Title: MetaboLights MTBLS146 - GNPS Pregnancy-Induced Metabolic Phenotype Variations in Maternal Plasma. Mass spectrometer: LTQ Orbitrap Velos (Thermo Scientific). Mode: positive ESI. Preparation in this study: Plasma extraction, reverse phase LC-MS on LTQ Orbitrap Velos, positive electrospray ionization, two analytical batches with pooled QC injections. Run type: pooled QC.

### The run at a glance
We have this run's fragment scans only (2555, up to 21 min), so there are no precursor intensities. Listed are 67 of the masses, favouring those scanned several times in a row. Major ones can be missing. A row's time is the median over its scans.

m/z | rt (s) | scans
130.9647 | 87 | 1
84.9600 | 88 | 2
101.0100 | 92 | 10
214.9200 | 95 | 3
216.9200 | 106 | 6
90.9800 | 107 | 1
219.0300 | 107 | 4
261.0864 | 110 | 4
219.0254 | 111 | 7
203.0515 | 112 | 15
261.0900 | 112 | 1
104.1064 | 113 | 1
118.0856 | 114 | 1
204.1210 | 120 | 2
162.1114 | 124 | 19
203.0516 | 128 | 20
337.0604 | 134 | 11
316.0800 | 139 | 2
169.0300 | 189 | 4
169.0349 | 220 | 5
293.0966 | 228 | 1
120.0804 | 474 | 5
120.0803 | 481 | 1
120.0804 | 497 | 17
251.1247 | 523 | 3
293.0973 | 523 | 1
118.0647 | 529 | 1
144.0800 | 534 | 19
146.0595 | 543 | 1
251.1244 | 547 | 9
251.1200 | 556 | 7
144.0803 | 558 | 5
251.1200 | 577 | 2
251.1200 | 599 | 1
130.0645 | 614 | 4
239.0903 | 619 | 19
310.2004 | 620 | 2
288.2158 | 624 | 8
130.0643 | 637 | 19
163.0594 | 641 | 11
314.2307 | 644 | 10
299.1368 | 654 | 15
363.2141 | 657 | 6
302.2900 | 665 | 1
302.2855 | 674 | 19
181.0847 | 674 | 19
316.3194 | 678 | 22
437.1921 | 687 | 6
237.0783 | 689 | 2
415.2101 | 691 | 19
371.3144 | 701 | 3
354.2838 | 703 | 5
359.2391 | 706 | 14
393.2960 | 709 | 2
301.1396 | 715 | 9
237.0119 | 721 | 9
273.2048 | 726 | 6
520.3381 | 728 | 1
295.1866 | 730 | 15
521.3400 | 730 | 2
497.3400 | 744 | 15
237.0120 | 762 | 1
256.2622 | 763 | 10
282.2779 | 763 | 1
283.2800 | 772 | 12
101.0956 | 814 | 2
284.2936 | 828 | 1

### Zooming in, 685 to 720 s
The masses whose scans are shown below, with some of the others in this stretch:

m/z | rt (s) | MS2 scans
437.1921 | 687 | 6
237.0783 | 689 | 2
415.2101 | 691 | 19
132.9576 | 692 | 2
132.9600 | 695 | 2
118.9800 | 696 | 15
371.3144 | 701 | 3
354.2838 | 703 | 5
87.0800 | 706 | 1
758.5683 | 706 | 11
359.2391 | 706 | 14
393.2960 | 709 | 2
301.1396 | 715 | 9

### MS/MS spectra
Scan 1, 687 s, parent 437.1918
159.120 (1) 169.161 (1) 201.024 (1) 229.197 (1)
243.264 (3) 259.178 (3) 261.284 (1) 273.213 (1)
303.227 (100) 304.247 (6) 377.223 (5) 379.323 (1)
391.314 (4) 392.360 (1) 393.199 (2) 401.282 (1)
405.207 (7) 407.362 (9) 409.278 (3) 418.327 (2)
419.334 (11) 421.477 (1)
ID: Best ion formula, uncertain: C24H30NaO6+. Another ion of the same compound would help confirm this. Much of the strong signal is not assigned to this ion.

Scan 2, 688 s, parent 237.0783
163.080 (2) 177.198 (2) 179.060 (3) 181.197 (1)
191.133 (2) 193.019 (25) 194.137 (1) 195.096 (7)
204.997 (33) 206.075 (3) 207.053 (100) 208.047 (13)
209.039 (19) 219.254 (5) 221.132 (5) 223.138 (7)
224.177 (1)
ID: Likely siloxane background ion. This scan alone may not settle the call.

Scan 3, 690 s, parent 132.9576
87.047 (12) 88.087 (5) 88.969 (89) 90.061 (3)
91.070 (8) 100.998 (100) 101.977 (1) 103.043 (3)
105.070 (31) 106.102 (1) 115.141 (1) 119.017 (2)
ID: Likely inorganic or metal-containing ion. This scan alone may not settle the call.

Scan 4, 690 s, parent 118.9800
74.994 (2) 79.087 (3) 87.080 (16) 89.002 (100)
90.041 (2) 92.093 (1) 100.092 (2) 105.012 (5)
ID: Likely inorganic or metal-containing ion. This scan alone may not settle the call.

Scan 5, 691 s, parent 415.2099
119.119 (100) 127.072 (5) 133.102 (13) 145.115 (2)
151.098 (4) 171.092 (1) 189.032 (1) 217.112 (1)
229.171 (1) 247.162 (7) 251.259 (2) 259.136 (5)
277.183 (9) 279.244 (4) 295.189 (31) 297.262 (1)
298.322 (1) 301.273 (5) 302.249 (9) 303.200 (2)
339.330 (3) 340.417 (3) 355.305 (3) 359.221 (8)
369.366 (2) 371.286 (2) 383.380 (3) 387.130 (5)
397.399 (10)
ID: Best ion formula, uncertain: C24H31O6+. This scan alone may not settle the call. Much of the strong signal is not assigned to this ion.

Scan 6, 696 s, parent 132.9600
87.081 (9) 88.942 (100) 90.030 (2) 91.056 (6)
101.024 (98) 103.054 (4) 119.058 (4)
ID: Likely inorganic or metal-containing ion. This scan alone may not settle the call.

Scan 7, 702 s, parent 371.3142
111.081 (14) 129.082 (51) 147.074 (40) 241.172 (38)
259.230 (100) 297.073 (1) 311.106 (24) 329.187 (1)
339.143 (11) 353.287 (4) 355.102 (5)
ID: Best ion formula, uncertain: C22H43O4+. This scan alone may not settle the call. Much of the strong signal is not assigned to this ion.

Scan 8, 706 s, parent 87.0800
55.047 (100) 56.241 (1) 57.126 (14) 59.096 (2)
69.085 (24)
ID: Best ion formula, uncertain: C5H11O+. This scan alone may not settle the call. Much of the strong signal is not assigned to this ion.

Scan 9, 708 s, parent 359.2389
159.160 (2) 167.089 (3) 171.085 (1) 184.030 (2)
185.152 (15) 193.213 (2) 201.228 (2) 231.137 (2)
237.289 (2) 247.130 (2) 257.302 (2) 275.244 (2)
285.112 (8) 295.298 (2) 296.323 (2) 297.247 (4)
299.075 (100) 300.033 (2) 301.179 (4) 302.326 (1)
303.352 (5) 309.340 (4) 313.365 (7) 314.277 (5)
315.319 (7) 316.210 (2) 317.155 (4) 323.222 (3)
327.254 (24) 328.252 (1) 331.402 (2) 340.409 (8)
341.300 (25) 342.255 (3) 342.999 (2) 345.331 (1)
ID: Likely siloxane background ion. This scan alone may not settle the call.

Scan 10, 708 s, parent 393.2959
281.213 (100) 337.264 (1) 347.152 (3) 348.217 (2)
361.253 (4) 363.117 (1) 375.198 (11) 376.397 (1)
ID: Best ion formula, uncertain: C22H42NaO4+. Another ion of the same compound would help confirm this.
Peak formulas, by exact mass: m/z 281.213 C17H29O3+

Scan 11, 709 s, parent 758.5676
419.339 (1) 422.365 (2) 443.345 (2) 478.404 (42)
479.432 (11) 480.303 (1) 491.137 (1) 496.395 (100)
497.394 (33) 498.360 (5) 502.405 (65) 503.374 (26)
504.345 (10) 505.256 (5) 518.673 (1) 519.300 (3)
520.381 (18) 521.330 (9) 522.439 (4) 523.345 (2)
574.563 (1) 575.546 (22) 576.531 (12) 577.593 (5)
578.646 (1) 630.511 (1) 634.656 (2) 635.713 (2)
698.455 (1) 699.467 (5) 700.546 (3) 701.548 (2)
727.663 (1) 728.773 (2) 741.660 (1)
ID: Best ion formula, uncertain: C42H81NO8P+. This scan alone may not settle the call.
Peak formulas, by exact mass: m/z 478.404 C26H57NO4P+ | m/z 496.395 C29H55NO3P+ | m/z 497.394 C26H58O6P+ | m/z 498.360 C24H53NO7P+ | m/z 502.405 C28H57NO4P+ | m/z 504.345 C26H51NO6P+ | m/z 577.593 C39H77O2+

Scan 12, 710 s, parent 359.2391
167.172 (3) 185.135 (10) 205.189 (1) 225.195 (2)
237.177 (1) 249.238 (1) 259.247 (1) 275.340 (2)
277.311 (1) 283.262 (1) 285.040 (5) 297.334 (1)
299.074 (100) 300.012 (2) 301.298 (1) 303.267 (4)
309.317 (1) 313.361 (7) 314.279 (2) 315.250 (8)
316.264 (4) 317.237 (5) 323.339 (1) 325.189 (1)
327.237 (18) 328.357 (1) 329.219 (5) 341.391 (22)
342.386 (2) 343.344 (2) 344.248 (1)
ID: Likely siloxane background ion. This scan alone may not settle the call.

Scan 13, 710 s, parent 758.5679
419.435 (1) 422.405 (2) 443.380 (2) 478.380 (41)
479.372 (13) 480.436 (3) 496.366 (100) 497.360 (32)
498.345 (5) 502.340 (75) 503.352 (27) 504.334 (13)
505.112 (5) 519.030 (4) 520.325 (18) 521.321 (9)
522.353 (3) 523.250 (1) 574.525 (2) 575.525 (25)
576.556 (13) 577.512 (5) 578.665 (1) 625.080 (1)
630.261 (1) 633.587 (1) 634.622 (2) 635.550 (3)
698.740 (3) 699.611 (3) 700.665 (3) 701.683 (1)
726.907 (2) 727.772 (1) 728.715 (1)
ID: Best ion formula, uncertain: C42H81NO8P+.

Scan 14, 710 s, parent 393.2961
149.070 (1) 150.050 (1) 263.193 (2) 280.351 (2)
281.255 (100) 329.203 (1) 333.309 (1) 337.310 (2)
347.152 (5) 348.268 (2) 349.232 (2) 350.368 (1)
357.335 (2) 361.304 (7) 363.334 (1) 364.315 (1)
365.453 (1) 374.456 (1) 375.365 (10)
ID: Best ion formula, uncertain: C22H42NaO4+. Another ion of the same compound would help confirm this. Much of the strong signal is not assigned to this ion.

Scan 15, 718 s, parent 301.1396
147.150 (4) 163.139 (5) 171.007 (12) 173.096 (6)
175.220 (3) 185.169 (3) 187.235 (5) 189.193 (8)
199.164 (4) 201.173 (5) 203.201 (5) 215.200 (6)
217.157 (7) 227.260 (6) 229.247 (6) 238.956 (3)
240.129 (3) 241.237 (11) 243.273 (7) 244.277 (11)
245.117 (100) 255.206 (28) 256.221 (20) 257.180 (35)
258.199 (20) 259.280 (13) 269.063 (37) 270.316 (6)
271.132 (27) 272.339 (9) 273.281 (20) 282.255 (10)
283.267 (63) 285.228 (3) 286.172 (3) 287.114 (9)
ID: Best ion formula, uncertain: C16H22NaO4+. Another ion of the same compound would help confirm this. Much of the strong signal is not assigned to this ion.

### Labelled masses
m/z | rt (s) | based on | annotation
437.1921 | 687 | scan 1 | tentatively C24H30NaO6+ (the spectrum may be mixed)
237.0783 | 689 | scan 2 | probably a siloxane background ion
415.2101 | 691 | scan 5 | tentatively C24H31O6+ (the spectrum may be mixed)
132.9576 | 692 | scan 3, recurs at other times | probably an inorganic or metal-containing ion (perhaps background, or a peak's tail)
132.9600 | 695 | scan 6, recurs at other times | probably an inorganic or metal-containing ion (perhaps background, or a peak's tail)
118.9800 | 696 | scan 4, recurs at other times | probably an inorganic or metal-containing ion (perhaps background, or a peak's tail)
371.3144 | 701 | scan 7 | tentatively C22H43O4+ (the spectrum may be mixed)
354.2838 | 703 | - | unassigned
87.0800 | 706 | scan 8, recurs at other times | tentatively C5H11O+ (the spectrum may be mixed) (perhaps background, or a peak's tail)
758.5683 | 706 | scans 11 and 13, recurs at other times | tentatively C42H81NO8P+ (perhaps background, or a peak's tail)
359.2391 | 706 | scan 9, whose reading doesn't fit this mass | unassigned
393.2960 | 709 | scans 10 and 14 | tentatively C22H42NaO4+
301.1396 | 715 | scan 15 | tentatively C16H22NaO4+ (the spectrum may be mixed)